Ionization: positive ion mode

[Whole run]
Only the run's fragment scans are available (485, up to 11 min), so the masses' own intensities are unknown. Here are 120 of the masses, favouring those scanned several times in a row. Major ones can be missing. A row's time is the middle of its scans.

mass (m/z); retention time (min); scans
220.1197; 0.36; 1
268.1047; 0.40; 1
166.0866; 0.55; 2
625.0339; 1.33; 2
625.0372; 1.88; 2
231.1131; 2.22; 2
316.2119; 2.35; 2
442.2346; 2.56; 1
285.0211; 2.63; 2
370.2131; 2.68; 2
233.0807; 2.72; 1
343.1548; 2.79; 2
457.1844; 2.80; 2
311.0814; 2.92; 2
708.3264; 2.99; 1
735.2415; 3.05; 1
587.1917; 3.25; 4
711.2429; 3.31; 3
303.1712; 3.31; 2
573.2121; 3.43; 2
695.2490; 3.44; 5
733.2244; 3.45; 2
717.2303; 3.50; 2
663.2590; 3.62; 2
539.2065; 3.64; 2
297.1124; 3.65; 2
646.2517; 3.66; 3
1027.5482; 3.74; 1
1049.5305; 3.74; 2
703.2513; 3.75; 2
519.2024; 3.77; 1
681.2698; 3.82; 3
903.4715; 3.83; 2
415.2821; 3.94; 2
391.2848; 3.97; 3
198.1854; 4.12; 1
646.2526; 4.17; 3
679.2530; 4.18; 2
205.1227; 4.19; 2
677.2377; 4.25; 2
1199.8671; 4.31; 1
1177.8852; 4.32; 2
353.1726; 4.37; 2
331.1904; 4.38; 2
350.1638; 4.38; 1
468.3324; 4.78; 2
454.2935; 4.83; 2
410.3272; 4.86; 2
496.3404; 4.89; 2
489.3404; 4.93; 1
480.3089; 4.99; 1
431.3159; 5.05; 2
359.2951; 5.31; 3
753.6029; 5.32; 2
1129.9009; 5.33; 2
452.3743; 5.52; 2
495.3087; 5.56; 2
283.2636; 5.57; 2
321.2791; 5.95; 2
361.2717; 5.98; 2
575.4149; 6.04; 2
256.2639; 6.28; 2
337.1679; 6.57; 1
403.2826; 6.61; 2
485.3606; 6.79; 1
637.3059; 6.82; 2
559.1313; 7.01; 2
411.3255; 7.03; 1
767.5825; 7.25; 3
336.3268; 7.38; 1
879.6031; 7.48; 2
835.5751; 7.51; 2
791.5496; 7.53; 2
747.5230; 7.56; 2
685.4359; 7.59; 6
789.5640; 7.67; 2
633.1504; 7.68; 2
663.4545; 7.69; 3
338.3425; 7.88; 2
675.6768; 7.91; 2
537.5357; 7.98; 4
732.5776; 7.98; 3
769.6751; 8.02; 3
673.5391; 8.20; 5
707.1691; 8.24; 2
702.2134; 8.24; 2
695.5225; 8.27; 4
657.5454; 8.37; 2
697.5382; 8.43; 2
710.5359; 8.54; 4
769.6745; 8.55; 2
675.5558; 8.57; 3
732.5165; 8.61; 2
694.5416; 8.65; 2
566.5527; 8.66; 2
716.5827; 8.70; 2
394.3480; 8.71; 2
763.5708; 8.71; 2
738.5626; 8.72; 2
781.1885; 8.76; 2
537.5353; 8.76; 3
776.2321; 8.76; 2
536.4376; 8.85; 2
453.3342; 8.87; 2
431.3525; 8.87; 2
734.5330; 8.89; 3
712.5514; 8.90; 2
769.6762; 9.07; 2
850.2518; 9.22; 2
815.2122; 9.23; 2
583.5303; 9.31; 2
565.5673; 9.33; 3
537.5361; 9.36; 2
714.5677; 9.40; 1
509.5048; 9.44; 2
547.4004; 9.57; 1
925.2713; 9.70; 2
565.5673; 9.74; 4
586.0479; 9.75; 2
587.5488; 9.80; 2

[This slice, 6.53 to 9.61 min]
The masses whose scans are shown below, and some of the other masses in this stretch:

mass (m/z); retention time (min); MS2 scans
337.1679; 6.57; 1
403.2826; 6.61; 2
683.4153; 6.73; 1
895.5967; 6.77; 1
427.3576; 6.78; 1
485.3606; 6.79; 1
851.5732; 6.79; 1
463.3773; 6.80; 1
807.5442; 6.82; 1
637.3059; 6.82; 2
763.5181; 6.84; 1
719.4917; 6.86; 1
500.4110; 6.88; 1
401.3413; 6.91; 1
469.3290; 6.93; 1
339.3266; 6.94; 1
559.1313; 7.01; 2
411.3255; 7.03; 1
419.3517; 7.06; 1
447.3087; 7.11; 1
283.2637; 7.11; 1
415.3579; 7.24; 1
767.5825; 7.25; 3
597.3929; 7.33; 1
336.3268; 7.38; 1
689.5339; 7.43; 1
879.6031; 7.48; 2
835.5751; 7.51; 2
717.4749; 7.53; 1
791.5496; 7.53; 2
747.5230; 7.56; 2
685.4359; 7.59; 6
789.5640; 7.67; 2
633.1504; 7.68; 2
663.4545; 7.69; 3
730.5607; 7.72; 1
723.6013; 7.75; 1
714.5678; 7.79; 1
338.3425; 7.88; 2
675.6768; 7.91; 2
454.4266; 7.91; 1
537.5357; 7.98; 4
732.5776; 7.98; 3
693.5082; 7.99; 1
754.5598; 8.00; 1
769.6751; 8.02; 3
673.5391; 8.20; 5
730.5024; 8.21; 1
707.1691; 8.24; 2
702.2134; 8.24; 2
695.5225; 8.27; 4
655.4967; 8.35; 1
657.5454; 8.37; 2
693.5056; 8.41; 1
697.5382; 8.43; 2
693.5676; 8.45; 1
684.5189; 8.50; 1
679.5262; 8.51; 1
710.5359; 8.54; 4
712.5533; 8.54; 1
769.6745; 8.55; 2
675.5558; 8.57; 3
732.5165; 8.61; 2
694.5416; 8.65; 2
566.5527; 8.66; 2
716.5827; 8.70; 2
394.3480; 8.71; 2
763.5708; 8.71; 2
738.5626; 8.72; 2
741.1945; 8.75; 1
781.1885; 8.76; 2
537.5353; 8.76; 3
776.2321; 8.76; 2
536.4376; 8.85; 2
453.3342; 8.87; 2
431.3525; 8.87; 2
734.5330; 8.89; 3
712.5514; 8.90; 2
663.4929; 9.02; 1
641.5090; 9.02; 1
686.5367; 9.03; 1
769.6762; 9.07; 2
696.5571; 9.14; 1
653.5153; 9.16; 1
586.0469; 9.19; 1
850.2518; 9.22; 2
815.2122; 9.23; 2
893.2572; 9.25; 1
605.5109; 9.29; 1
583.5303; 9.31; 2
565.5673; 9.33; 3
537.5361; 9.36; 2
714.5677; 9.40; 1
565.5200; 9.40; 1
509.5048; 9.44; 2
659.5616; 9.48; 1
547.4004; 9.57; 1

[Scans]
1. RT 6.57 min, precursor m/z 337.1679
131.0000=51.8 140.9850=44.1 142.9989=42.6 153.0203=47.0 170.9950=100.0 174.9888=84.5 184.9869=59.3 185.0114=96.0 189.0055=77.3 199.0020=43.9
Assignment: Reads as metal adduct ion.

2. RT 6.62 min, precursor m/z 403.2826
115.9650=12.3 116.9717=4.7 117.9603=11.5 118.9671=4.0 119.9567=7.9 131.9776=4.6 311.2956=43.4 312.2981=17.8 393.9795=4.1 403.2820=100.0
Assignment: Composition C23H40NaO4+; not identified further. This scan alone may not settle the call.

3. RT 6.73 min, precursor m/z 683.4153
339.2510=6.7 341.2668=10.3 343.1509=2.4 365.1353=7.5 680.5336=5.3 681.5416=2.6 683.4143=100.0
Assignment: Tentative composition C38H60NaO9+.
Annotated peaks:
  339.2510 C18H36NaO4+
  341.2668 C18H38NaO4+
  365.1353 C20H22NaO5+
  683.4143 C38H60NaO9+ (precursor)

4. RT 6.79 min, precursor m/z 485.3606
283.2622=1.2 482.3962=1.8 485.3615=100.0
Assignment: Composition C29H50NaO4+; not identified further. Another ion of the same compound would help confirm this.

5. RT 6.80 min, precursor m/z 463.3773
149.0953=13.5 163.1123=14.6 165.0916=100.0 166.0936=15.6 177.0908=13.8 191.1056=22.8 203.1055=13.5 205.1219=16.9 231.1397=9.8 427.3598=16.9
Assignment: Candidate ion formulas, none certain: C29H51O4+, score 0.28. Fragments with one fitting formula: 165.0916 C10H13O2+, 163.1123 C11H15O+.

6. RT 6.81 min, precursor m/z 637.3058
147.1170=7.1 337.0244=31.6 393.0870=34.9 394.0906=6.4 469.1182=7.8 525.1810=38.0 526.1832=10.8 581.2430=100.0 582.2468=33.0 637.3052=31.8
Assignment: Tentative composition C33H51O8P2+.
Annotated peaks:
  147.1170 C11H15+
  337.0244 C11H15O8P2+
  393.0870 C15H23O8P2+
  469.1182 C21H27O8P2+
  525.1810 C25H35O8P2+
  581.2430 C29H43O8P2+ (C4H8 lost)
  637.3052 C33H51O8P2+ (precursor)
Candidates for C33H50O8P2 [M+H]+, with the chance of each:
  CC(C)(C)c1ccc(OP2(=O)OCC3(CO2)COP(=O)(Oc2ccc(C(C)(C)C)cc2C(C)(C)C)OC3)c(C(C)(C)C)c1: 0.47
  other: 0.53

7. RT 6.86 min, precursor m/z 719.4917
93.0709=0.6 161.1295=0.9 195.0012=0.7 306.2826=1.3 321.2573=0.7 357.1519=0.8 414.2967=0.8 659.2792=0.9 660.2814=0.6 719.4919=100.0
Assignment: Composition C36H72NaO12+; not identified further. Likely class: Fatty Acyls. Another ion of the same compound would help confirm this.
Annotated peaks:
  93.0709 C7H9+
  321.2573 C24H33+
  719.4919 C36H72NaO12+ (precursor)

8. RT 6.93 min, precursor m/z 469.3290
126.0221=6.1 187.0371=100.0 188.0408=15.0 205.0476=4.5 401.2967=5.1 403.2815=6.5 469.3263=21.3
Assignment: Tentative composition C28H46NaO4+. Another ion of the same compound would help confirm this.
Annotated peaks:
  187.0371 C9H8NaO3+
  205.0476 C9H10NaO4+
  403.2815 C23H40NaO4+ (C5H6 lost)
  469.3263 C28H46NaO4+ (precursor)

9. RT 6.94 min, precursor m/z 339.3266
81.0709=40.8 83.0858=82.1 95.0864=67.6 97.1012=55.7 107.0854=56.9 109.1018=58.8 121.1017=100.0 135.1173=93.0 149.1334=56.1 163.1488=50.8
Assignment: Likely formula C22H42O2 ([M+H]+, ion C22H43O2+).
Annotated peaks:
  81.0709 C6H9+
  83.0858 C6H11+
  95.0864 C7H11+
  97.1012 C7H13+
  107.0854 C8H11+
  109.1018 C8H13+
  121.1017 C9H13+
  135.1173 C10H15+
  149.1334 C11H17+
  163.1488 C12H19+

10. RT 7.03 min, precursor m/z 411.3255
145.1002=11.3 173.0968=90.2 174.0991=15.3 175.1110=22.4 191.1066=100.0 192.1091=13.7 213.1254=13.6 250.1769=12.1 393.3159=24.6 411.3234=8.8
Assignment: Tentative composition C28H43O2+. This scan alone may not settle the call.
Annotated peaks:
  173.0968 C12H13O+
  191.1066 C12H15O2+
  393.3159 C28H41O+ (H2O lost)
  411.3234 C28H43O2+ (precursor)
Candidates, with the chance of each:
  C=C(CCC(C)C1CCC2C3=C(CCC21C)C1(C)CCC(O)CC1=CC3=O)C(C)C as [M+H]+ (in silico): 0.09
  Ergosterol peroxide, CC(C)C(C)C=CC(C)C1CCC2C1(C)CCC1C23C=CC2(CC(O)CCC12C)OO3 as [M+H-H2O]+: 0.05
  other: 0.86

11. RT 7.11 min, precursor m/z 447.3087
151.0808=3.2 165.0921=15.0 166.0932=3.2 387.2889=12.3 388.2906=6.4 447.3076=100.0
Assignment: Tentative composition C25H44NaO5+.
Annotated peaks:
  165.0921 C10H13O2+
  447.3076 C25H44NaO5+ (precursor)
Candidates for C25H44O5 [M+Na]+, with the chance of each:
  C=C(CCCC(C)CCCCC1(C)CCCC(C)(C)O1)C(COC(C)=O)OC(C)=O (in silico): 0.10
  C=C(CCCCC(C)CCCC1(C)CCCC(C)(C)O1)C(COC(C)=O)OC(C)=O (in silico): 0.05
  other: 0.85

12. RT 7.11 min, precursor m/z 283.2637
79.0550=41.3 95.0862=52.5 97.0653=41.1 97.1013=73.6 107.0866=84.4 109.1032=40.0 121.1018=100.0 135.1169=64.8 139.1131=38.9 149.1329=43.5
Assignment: Likely formula C18H34O2 ([M+H]+, ion C18H35O2+).
Annotated peaks:
  79.0550 C6H7+
  95.0862 C7H11+
  97.0653 C6H9O+
  97.1013 C7H13+
  107.0866 C8H11+
  121.1018 C9H13+
  135.1169 C10H15+
  149.1329 C11H17+

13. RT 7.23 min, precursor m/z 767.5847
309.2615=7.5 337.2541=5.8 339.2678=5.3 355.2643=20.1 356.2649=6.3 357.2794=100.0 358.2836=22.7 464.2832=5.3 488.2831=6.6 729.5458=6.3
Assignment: Likely formula C48H78O7 ([M+H]+, ion C48H79O7+).
Annotated peaks:
  337.2541 C24H33O+
  339.2678 C24H35O+
  355.2643 C24H35O2+
  357.2794 C24H37O2+
Candidates for C48H78O7 [M+H]+, with the chance of each:
  CC(CCC(=O)OC1CCC2(C)C(C1)CC(O)C1C2CCC2(C)C(C(C)CCC(=O)O)CCC12)C1CCC2C3C(O)CC4CC(O)CCC4(C)C3CCC12C: 0.12
  CC(CCC(=O)OC1CCC2(C)C(CCC3C2CC(O)C2(C)C(C(C)CCC(=O)O)CCC32)C1)C1CCC2C3CCC4CC(O)CCC4(C)C3CC(O)C12C: 0.08
  CC(CCC(=O)O)C1CCC2C3C(O)CC4CC(OC(=O)CCC(C)C5CCC6C7CCC8CC(O)CCC8(C)C7CC(O)C56C)CCC4(C)C3CCC12C: 0.03
  CC(CCC(=O)OC1CCC2(C)C(C1)CC(O)C1C2CCC2(C)C(C(C)CCC(=O)O)CCC12)C1CCC2C3CC(O)C4CC(O)CCC4(C)C3CCC12C: 0.03
  CC(CCC(=O)OC1CC2CC(O)CCC2(C)C2CCC3(C)C(C(C)CCC(=O)O)CCC3C12)C1CCC2C3C(O)CC4CC(O)CCC4(C)C3CCC12C: 0.03
  other: 0.71

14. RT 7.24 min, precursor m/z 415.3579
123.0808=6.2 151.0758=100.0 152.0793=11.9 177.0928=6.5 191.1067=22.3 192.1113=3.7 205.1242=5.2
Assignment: Likely formula C28H46O2 ([M+H]+, ion C28H47O2+).
Annotated peaks:
  123.0808 C8H11O+
  151.0758 C9H11O2+
  191.1067 C12H15O2+
Candidates for C28H46O2 [M+H]+, with the chance of each:
  CC(C)=CCCC(C)CCCC(C)CCCC1(C)CCc2cc(O)c(C)c(C)c2O1: 0.28
  CC(C)=CCCC(C)CCCC(C)CCCC1(C)CCc2c(C)c(O)cc(C)c2O1: 0.13
  other: 0.59

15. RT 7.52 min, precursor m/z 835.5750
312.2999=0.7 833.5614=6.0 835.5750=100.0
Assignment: Tentative composition C42H84NaO14+. Another ion of the same compound would help confirm this.

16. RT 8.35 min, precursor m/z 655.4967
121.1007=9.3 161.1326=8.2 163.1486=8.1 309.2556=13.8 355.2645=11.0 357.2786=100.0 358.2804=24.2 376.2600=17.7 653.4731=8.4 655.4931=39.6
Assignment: Fragments with one fitting formula: 163.1486 C12H19+, 161.1326 C12H17+.

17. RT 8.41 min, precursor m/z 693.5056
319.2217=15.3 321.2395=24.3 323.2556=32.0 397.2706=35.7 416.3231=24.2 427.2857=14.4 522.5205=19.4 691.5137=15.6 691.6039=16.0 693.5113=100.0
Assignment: Composition C42H70NaO6+; not identified further. Another ion of the same compound would help confirm this.

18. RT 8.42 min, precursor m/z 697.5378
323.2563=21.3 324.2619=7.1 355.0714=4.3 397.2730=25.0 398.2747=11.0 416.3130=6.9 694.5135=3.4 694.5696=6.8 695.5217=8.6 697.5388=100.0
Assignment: Likely formula C42H74O6 ([M+Na]+, ion C42H74NaO6+). Another ion of the same compound would help confirm this.
Annotated peaks:
  323.2563 C18H36NaO3+
  397.2730 C24H38NaO3+
  697.5388 C42H74NaO6+ (precursor)

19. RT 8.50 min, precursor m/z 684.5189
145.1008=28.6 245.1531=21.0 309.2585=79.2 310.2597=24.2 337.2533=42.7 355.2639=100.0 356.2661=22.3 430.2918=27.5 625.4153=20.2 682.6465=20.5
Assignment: Tentative composition C40H71NNaO6+. Another ion of the same compound would help confirm this.
Annotated peaks:
  145.1008 C11H13+
  245.1531 C16H21O2+
  309.2585 C23H33+
  337.2533 C24H33O+
  355.2639 C24H35O2+

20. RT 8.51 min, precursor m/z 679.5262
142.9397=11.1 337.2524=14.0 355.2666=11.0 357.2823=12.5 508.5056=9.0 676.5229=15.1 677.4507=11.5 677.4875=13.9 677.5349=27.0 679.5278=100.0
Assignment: Tentative composition C42H72NaO5+. Another ion of the same compound would help confirm this.

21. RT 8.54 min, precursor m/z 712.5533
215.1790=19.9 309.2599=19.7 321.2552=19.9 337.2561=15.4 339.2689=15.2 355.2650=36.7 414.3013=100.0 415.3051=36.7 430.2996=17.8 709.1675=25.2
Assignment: Likely formula C44H73NO6 ([M+H]+, ion C44H74NO6+). This scan alone may not settle the call.
Annotated peaks:
  215.1790 C16H23+
  339.2689 C24H35O+
  355.2650 C24H35O2+
  414.3013 C26H40NO3+
Candidates for C44H73NO6 [M+H]+, with the chance of each:
  CCCCCC=CCC=CCCCCCCCC(=O)OC1CCC2(C)C(CCC3C2CC(O)C2(C)C(C(C)CCC(=O)NCC(=O)O)CCC32)C1: 0.28
  other: 0.72

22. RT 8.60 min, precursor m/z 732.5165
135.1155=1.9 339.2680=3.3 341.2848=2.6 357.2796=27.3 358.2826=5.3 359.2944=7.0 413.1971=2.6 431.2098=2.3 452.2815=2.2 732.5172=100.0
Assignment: A weak lead: PS 33:0, C39H76NO10P, [M+H-H2O]+. This scan alone may not settle the call.
Annotated peaks:
  339.2680 C24H35O+
  341.2848 C24H37O+
  357.2796 C24H37O2+
  359.2944 C24H39O2+
  732.5172 C39H75NO9P+ (precursor)

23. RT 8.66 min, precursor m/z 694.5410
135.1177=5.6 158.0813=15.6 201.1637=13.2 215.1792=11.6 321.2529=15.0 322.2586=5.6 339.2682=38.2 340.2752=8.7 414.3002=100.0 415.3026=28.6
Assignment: [M+H-H2O]+ of C44H73NO6; a weak lead is CCCCCC=CCC=CCCCCCCCC(=O)OC1CCC2(C)C(CCC3C2CC(O)C2(C)C(C(C)CCC(=O)NCC(=O)O)CCC32)C1 or something close to it.
Annotated peaks:
  135.1177 C10H15+
  158.0813 C7H12NO3+
  201.1637 C15H21+
  215.1792 C16H23+
  339.2682 C24H35O+
  414.3002 C26H40NO3+

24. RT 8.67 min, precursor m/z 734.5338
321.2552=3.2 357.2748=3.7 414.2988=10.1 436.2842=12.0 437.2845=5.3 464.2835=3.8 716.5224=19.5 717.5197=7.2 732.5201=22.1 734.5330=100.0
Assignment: Tentative composition C44H73NNaO6+. Likely class: Steroids and steroid derivatives.
Annotated peaks:
  414.2988 C24H41NNaO3+
  716.5224 C44H71NNaO5+ (H2O lost)
  734.5330 C44H73NNaO6+ (precursor)

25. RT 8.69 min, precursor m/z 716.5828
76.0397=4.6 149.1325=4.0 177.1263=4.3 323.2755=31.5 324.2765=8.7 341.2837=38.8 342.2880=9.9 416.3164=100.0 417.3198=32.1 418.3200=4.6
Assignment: Likely formula C44H77NO6 ([M+H]+, ion C44H78NO6+). Likely class: Steroids and steroid derivatives.
Annotated peaks:
  76.0397 C2H6NO2+
  149.1325 C11H17+
  341.2837 C24H37O+
  416.3164 C26H42NO3+
Candidates for C44H77NO6 [M+H]+, with the chance of each:
  CCCCCCC(O)CCCCCCCCCCC(=O)OC1CCC2(C)C(CCC3C2CCC2(C)C(C(C)CCC(=O)NCC(=O)O)CCC32)C1 (in silico): 0.17
  other: 0.83

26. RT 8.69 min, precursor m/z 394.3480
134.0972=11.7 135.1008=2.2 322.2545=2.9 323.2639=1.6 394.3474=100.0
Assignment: [M+H]+ of C28H43N, probably DODPA, CC(C)(C)CC(C)(C)c1ccc(Nc2ccc(C(C)(C)CC(C)(C)C)cc2)cc1. Likely class: Benzene and substituted derivatives.
Annotated peaks:
  134.0972 C9H12N+
  322.2545 C23H32N+ from *C(C)(C)c1ccc(Nc2ccc(C(C)(C)CC(C)(C)C)cc2)cc1
  394.3474 C28H44N+ (precursor)
Candidates for C28H43N [M+H]+, with the chance of each:
  DODPA, CC(C)(C)CC(C)(C)c1ccc(Nc2ccc(C(C)(C)CC(C)(C)C)cc2)cc1: 0.71
  CCCCCC(C)(C)c1ccc(Nc2ccc(C(C)(C)CCCCC)cc2)cc1: 0.12
  CCC(C)(C)C(C)(C)c1ccc(Nc2ccc(C(C)(C)C(C)(C)CC)cc2)cc1: 0.04
  other: 0.13

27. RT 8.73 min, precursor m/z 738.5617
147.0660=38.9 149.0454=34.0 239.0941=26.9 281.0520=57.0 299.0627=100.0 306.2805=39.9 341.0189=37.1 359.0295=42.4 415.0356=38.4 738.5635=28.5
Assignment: Appears at about the same time as scan 25, and together they fit one molecule, C44H77NO6, as [M+H]+ there and [M+Na]+ here. Going by this scan only: Unknown.

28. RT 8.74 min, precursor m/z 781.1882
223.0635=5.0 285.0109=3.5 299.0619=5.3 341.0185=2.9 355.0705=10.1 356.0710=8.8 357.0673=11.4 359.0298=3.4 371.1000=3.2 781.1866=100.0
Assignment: Unassigned.

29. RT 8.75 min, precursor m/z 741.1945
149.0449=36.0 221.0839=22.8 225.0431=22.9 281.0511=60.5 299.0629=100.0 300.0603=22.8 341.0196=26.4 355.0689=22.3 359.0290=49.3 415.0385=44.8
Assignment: Fragments with one fitting formula: 149.0449 C5H9O5+.

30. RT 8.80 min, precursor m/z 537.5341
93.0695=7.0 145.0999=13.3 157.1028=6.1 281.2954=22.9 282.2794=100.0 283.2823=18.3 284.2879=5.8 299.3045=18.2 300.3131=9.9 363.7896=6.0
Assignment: Likely formula C34H68N2O2 ([M+H]+, ion C34H69N2O2+). This scan alone may not settle the call.
Annotated peaks:
  93.0695 C7H9+
  281.2954 C18H37N2+
  282.2794 C18H36NO+
Candidates for C34H68N2O2 [M+H]+, with the chance of each:
  N-[2-(hexadecanoylamino)ethyl]hexadecanamide, CCCCCCCCCCCCCCCC(=O)NCCNC(=O)CCCCCCCCCCCCCCC: 0.22
  2-hexyl-N-[2-(2-hexyldecanoylamino)ethyl]decanamide, CCCCCCCCC(CCCCCC)C(=O)NCCNC(=O)C(CCCCCC)CCCCCCCC: 0.03
  other: 0.75

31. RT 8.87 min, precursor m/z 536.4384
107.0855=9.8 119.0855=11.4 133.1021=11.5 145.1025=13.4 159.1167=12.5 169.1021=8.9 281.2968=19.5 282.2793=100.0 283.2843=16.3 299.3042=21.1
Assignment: Fragments with one fitting formula: 169.1021 C13H13+, 159.1167 C12H15+, 119.0855 C9H11+, 107.0855 C8H11+.

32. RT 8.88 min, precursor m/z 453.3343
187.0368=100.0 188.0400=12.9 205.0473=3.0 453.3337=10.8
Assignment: Tentative composition C28H46NaO3+.
Annotated peaks:
  187.0368 C9H8NaO3+
  453.3337 C28H46NaO3+ (precursor)
Candidates for C28H46O3 [M+Na]+, with the chance of each:
  Cc1c(O)cc2c(c1C=O)OC(C)(CCCC(C)CCCC(C)CCCC(C)C)CC2: 0.11
  Cc1cc(O)c(C=O)c2c1OC(C)(CCCC(C)CCCC(C)CCCC(C)C)CC2: 0.10
  CC(=O)c1c(O)ccc2c1OC(C)(CCCC(C)CCCC(C)CCCC(C)C)CC2: 0.06
  CC(=O)c1cc2c(cc1O)OC(C)(CCCC(C)CCCC(C)CCCC(C)C)CC2: 0.04
  other: 0.69

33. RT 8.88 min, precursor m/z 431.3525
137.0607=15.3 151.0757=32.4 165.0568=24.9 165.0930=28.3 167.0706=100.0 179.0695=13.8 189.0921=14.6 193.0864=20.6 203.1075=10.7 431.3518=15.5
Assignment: Likely formula C28H46O3 ([M+H]+, ion C28H47O3+).
Annotated peaks:
  137.0607 C8H9O2+
  151.0757 C9H11O2+
  167.0706 C9H11O3+
  189.0921 C12H13O2+
  193.0864 C11H13O3+
  203.1075 C13H15O2+
  431.3518 C28H47O3+ (precursor)
Candidates for C28H46O3 [M+H]+, with the chance of each:
  CC1=C(C)C2=C(CCC(C)(CCCC(C)CCCC(C)CCCC(C)C)O2)C(=O)C1=O: 0.11
  CC(=CCC1=C(O)C(C)=C(C)C(=O)C1=O)CCCC(C)CCCC(C)CCCC(C)C: 0.06
  Cc1c(O)cc2c(c1C)OC(C)(CCCC(C)CCCC(C)CCCC(C)C)CC2=O: 0.05
  Cc1c(O)cc2c(c1C=O)OC(C)(CCCC(C)CCCC(C)CCCC(C)C)CC2: 0.03
  other: 0.75

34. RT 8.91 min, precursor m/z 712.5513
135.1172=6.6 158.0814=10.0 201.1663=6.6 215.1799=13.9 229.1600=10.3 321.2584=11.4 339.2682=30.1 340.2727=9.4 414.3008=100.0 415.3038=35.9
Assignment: [M+H]+ of C44H73NO6; a weak lead is CCCCCC=CCC=CCCCCCCCC(=O)OC1CCC2(C)C(CCC3C2CC(O)C2(C)C(C(C)CCC(=O)NCC(=O)O)CCC32)C1 or something close to it.
Annotated peaks:
  135.1172 C10H15+
  158.0814 C7H12NO3+
  215.1799 C16H23+
  229.1600 C16H21O+
  321.2584 C24H33+
  339.2682 C24H35O+
  414.3008 C26H40NO3+

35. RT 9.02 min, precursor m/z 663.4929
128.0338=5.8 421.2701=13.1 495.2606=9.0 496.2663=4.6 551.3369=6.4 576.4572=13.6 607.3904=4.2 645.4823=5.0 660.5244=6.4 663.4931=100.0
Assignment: Tentative composition C36H68N2NaO7+. This scan alone may not settle the call.

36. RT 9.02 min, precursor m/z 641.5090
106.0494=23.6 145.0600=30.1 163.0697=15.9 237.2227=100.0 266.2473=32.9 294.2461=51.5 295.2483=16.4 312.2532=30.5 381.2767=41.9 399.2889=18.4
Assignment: Likely formula C36H68N2O7 ([M+H]+, ion C36H69N2O7+). Likely class: Carboxylic acids and derivatives.
Annotated peaks:
  106.0494 C3H8NO3+
  237.2227 C16H29O+
  312.2532 C18H34NO3+
  381.2767 C21H37N2O4+
Candidates for C36H68N2O7 [M+H]+, with the chance of each:
  CC(C)CCCCCCCCCCCC(=O)OC(CCCCCCCCCCC(C)C)CC(=O)NCC(=O)NC(CO)C(=O)O: 0.10
  Topostin D (D640), CCCCCCCCCCCCCC(CC(=O)NCC(=O)NC(CO)C(=O)O)OC(=O)CCCCCCCCCCCC(C)C: 0.08
  other: 0.82

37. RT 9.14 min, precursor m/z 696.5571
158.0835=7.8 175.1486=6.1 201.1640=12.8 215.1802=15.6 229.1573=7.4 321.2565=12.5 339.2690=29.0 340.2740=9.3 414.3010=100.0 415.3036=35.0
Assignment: Tentative composition C44H74NO5+.
Annotated peaks:
  175.1486 C13H19+
  201.1640 C15H21+
  215.1802 C16H23+
  339.2690 C24H35O+
  414.3010 C26H40NO3+

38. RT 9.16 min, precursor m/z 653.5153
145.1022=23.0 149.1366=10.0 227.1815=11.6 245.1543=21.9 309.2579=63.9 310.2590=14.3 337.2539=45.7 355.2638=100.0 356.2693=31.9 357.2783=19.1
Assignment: Likely formula C42H68O5 ([M+H]+, ion C42H69O5+).
Annotated peaks:
  145.1022 C11H13+
  245.1543 C16H21O2+
  309.2579 C23H33+
  337.2539 C24H33O+
  355.2638 C24H35O2+
  357.2783 C24H37O2+
Candidates for C42H68O5 [M+H]+, with the chance of each:
  CCCCCC=CCC=CCCCCCCCC(=O)OC1CCC2(C)C(CCC3C2CC(=O)C2(C)C(C(C)CCC(=O)O)CCC32)C1 (in silico): 0.21
  other: 0.79

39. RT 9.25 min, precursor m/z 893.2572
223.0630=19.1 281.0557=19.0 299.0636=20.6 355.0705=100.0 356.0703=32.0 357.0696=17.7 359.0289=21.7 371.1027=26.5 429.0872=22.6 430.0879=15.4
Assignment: Reads as siloxane background ion.

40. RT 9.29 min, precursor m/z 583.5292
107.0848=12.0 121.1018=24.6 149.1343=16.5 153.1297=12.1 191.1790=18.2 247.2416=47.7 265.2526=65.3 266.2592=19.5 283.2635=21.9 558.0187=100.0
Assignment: Likely formula C36H70O5 ([M+H]+, ion C36H71O5+). Likely class: Fatty Acyls. This scan alone may not settle the call.
Annotated peaks:
  107.0848 C8H11+
  121.1018 C9H13+
  191.1790 C14H23+
  247.2416 C18H31+
  265.2526 C18H33O+
  283.2635 C18H35O2+
Candidates for C36H70O5 [M+H]+, with the chance of each:
  12-(12-hydroxyoctadecanoyloxy)octadecanoic acid, CCCCCCC(O)CCCCCCCCCCC(=O)OC(CCCCCC)CCCCCCCCCCC(=O)O: 0.11
  12-(7-hydroxyoctadecanoyloxy)octadecanoic acid, CCCCCCCCCCCC(O)CCCCCC(=O)OC(CCCCCC)CCCCCCCCCCC(=O)O: 0.05
  other: 0.84

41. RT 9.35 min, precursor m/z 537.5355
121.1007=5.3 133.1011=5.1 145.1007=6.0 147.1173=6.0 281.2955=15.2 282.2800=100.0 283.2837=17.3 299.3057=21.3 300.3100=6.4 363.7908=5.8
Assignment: [M+H]+ of C34H68N2O2; a weak lead is N-[2-(hexadecanoylamino)ethyl]hexadecanamide, CCCCCCCCCCCCCCCC(=O)NCCNC(=O)CCCCCCCCCCCCCCC or something close to it. Likely class: Fatty Acyls.
Annotated peaks:
  121.1007 C9H13+
  133.1011 C10H13+
  145.1007 C11H13+
  147.1173 C11H15+
  281.2955 C18H37N2+
  282.2800 C18H36NO+
  299.3057 C18H39N2O+

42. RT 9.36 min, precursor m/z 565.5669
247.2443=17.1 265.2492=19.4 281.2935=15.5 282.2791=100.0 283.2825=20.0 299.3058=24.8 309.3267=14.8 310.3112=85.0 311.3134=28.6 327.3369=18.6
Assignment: [M+H]+ of C36H72N2O2; a weak lead is N-[2-(hexadecanoylamino)ethyl]octadecanamide, CCCCCCCCCCCCCCCCCC(=O)NCCNC(=O)CCCCCCCCCCCCCCC or something close to it. This scan alone may not settle the call.
Annotated peaks:
  282.2791 C18H36NO+
  299.3058 C18H39N2O+
  309.3267 C20H41N2+
  310.3112 C20H40NO+
  327.3369 C20H43N2O+

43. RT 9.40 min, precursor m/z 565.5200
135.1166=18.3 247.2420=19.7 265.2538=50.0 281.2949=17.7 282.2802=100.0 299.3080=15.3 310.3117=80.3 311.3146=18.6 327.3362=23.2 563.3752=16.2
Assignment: Composition C36H69O4+; not identified further. This scan alone may not settle the call. Much of the strong signal is not assigned to this ion.

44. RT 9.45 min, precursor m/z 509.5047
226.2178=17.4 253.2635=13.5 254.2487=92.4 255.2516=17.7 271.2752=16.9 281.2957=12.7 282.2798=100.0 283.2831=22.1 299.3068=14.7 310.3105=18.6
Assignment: [M+H]+ of C32H64N2O2; a weak lead is N-[2-(tetradecanoylamino)ethyl]hexadecanamide, CCCCCCCCCCCCCCCC(=O)NCCNC(=O)CCCCCCCCCCCCC or something close to it. Likely class: Fatty Acyls.
Annotated peaks:
  226.2178 C14H28NO+
  253.2635 C16H33N2+
  254.2487 C16H32NO+
  271.2752 C16H35N2O+
  281.2957 C18H37N2+
  282.2798 C18H36NO+
  299.3068 C18H39N2O+
  310.3105 C20H40NO+

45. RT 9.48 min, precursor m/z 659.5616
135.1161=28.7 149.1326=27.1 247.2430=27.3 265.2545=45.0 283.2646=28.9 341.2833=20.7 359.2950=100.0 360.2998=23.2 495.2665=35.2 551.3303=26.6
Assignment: Likely formula C42H74O5 ([M+H]+, ion C42H75O5+).
Annotated peaks:
  135.1161 C10H15+
  149.1326 C11H17+
  247.2430 C18H31+
  283.2646 C18H35O2+
  341.2833 C24H37O+
  359.2950 C24H39O2+
Candidates for C42H74O5 [M+H]+, with the chance of each:
  CCCCCCC(O)CCCCCCCCCCC(=O)OC1CCC2(C)C(CCC3C2CCC2(C)C(C(C)CCC(=O)O)CCC32)C1 (in silico): 0.11
  CCCCCCC(O)CCCCCCCCCCC(=O)OC1CC2C(CCC3CCCCC32C)C2CCC(C(C)CCC(=O)O)C12C (in silico): 0.08
  other: 0.81

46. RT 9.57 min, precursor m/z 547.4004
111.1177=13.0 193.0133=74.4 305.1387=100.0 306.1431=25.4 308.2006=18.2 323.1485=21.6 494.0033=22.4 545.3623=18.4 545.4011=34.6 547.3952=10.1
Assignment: Likely formula C33H54O6 ([M+H]+, ion C33H55O6+). Likely class: Benzene and substituted derivatives.
Annotated peaks:
  111.1177 C8H15+
  193.0133 C9H5O5+
  305.1387 C17H21O5+
  323.1485 C17H23O6+
  547.3952 C33H55O6+ (precursor)
Candidates for C33H54O6 [M+H]+, with the chance of each:
  Tris(2-ethylhexyl)trimellitate, CCCCC(CC)COC(=O)c1ccc(C(=O)OCC(CC)CCCC)c(C(=O)OCC(CC)CCCC)c1: 0.27
  trioctyl benzene-1,2,4-tricarboxylate, CCCCCCCCOC(=O)c1ccc(C(=O)OCCCCCCCC)c(C(=O)OCCCCCCCC)c1: 0.19
  tris(6-methylheptyl) benzene-1,2,4-tricarboxylate, CC(C)CCCCCOC(=O)c1ccc(C(=O)OCCCCCC(C)C)c(C(=O)OCCCCCC(C)C)c1: 0.05
  trioctan-2-yl benzene-1,2,4-tricarboxylate, CCCCCCC(C)OC(=O)c1ccc(C(=O)OC(C)CCCCCC)c(C(=O)OC(C)CCCCCC)c1: 0.04
  other: 0.45

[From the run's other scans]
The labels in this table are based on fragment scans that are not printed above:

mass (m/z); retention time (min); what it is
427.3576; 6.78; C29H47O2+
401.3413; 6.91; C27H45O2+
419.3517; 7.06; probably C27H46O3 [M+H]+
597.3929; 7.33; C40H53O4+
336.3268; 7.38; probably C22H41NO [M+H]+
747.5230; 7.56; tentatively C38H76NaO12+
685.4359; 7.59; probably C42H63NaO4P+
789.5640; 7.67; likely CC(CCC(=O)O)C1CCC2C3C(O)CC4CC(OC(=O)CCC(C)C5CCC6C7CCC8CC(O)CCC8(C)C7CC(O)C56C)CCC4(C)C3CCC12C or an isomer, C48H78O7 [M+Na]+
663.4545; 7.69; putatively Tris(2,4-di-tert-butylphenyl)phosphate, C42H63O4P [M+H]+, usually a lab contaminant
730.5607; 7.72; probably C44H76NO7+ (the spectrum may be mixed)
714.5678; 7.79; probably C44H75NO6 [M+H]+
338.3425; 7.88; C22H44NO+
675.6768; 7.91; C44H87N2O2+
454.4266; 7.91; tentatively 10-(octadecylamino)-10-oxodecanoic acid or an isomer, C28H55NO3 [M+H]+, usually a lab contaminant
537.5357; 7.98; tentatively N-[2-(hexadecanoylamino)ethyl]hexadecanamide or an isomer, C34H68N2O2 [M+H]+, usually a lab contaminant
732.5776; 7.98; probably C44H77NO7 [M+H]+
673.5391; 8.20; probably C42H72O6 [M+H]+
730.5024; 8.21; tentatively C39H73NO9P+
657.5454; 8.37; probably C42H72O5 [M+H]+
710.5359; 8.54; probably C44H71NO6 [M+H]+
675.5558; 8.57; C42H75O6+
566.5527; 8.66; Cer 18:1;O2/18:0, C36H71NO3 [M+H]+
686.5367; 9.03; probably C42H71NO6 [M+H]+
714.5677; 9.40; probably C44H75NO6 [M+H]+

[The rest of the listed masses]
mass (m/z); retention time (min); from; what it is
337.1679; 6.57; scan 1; probably a metal adduct ion
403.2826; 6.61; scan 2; probably C23H40NaO4+
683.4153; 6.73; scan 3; tentatively C38H60NaO9+
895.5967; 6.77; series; likely an ethoxylated polymer, in a series with steps of C2H4O
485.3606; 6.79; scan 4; probably C29H50NaO4+
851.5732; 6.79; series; likely an ethoxylated polymer, in a series with steps of C2H4O
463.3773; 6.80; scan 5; no label
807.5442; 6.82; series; likely an ethoxylated polymer, in a series with steps of C2H4O
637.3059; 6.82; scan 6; tentatively C33H51O8P2+
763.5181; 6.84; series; likely an ethoxylated polymer, in a series with steps of C2H4O
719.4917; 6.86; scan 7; probably C36H72NaO12+, in a PEG-type series, so probably a contaminant
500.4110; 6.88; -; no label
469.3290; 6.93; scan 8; tentatively C28H46NaO4+
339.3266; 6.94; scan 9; probably C22H42O2 [M+H]+
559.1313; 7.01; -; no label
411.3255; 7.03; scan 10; tentatively C28H43O2+
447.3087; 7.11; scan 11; tentatively C25H44NaO5+
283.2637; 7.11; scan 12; probably C18H34O2 [M+H]+
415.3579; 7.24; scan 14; probably C28H46O2 [M+H]+
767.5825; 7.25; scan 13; probably C48H78O7 [M+H]+
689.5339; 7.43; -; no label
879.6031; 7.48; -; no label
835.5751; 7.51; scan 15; tentatively C42H84NaO14+
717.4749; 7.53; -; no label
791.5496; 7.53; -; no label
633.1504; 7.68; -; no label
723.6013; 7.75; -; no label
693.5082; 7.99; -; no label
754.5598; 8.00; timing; probably [M+Na]+ of the molecule that gives 732.5776 (C44H77NO7)
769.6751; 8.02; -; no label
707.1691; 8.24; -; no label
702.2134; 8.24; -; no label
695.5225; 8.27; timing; probably [M+Na]+ of the molecule that gives 673.5391 (C42H72O6)
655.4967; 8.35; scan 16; no label
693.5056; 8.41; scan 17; probably C42H70NaO6+
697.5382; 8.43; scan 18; probably C42H74O6 [M+Na]+
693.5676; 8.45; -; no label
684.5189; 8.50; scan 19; tentatively C40H71NNaO6+
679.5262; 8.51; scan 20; tentatively C42H72NaO5+
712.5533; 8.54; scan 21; probably C44H73NO6 [M+H]+
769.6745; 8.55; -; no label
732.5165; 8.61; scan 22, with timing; tentatively PS 33:0, C39H76NO10P [M+H-H2O]+, though it may just be [M+Na]+ of the molecule that gives 710.5359 (C44H71NO6)
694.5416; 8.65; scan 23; tentatively CCCCCC=CCC=CCCCCCCCC(=O)OC1CCC2(C)C(CCC3C2CC(O)C2(C)C(C(C)CCC(=O)NCC(=O)O)CCC32)C1 or an isomer, C44H73NO6 [M+H-H2O]+
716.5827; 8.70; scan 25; probably C44H77NO6 [M+H]+
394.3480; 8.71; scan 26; likely DODPA, C28H43N [M+H]+, usually a lab contaminant
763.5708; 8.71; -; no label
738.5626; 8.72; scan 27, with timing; probably [M+Na]+ of the molecule that gives 716.5827 (C44H77NO6)
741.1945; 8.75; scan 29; no label
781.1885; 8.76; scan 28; no label
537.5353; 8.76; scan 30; probably C34H68N2O2 [M+H]+
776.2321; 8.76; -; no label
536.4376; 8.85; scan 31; no label
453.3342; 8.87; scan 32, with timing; probably [M+Na]+ of the molecule that gives 431.3525 (C28H46O3)
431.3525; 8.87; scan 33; probably C28H46O3 [M+H]+
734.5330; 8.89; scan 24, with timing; probably [M+Na]+ of the molecule that gives 712.5514 (C44H73NO6)
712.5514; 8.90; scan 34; tentatively CCCCCC=CCC=CCCCCCCCC(=O)OC1CCC2(C)C(CCC3C2CC(O)C2(C)C(C(C)CCC(=O)NCC(=O)O)CCC32)C1 or an isomer, C44H73NO6 [M+H]+
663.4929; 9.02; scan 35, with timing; probably [M+Na]+ of the molecule that gives 641.5090 (C36H68N2O7)
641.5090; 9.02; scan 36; probably C36H68N2O7 [M+H]+
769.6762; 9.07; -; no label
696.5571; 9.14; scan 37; tentatively C44H74NO5+
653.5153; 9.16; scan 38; probably C42H68O5 [M+H]+
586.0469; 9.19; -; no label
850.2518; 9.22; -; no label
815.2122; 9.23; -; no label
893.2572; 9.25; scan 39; probably a siloxane background ion
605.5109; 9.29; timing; probably [M+Na]+ of the molecule that gives 583.5303 (C36H70O5)
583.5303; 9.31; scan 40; probably C36H70O5 [M+H]+
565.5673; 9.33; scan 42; tentatively N-[2-(hexadecanoylamino)ethyl]octadecanamide or an isomer, C36H72N2O2 [M+H]+, usually a lab contaminant
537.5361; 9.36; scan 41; tentatively N-[2-(hexadecanoylamino)ethyl]hexadecanamide or an isomer, C34H68N2O2 [M+H]+, usually a lab contaminant
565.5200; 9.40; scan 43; probably C36H69O4+ (the spectrum may be mixed)
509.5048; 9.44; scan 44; tentatively N-[2-(tetradecanoylamino)ethyl]hexadecanamide or an isomer, C32H64N2O2 [M+H]+, usually a lab contaminant
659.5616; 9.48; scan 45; probably C42H74O5 [M+H]+
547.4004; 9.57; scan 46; probably C33H54O6 [M+H]+

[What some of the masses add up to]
- At 7.98 min, 2 masses probably come from one molecule, C44H77NO7: 732.5776 [M+H]+ and 754.5598 [M+Na]+.
- At 8.20 min, 2 masses probably come from one molecule, C42H72O6: 673.5391 [M+H]+ and 695.5225 [M+Na]+.
- At 8.70 min, 2 masses probably come from one molecule, C44H77NO6: 716.5827 [M+H]+ and 738.5626 [M+Na]+.
- At 8.87 min, 2 masses probably come from one molecule, C28H46O3: 431.3525 [M+H]+ and 453.3342 [M+Na]+.
- At 8.90 min, 2 masses probably come from one molecule, tentatively CCCCCC=CCC=CCCCCCCCC(=O)OC1CCC2(C)C(CCC3C2CC(O)C2(C)C(C(C)CCC(=O)NCC(=O)O)CCC32)C1 or an isomer (C44H73NO6): 712.5514 [M+H]+ and 734.5330 [M+Na]+.
- At 9.02 min, 2 masses probably come from one molecule, C36H68N2O7: 641.5090 [M+H]+ and 663.4929 [M+Na]+.
- At 9.31 min, 2 masses probably come from one molecule, C36H70O5: 583.5303 [M+H]+ and 605.5109 [M+Na]+.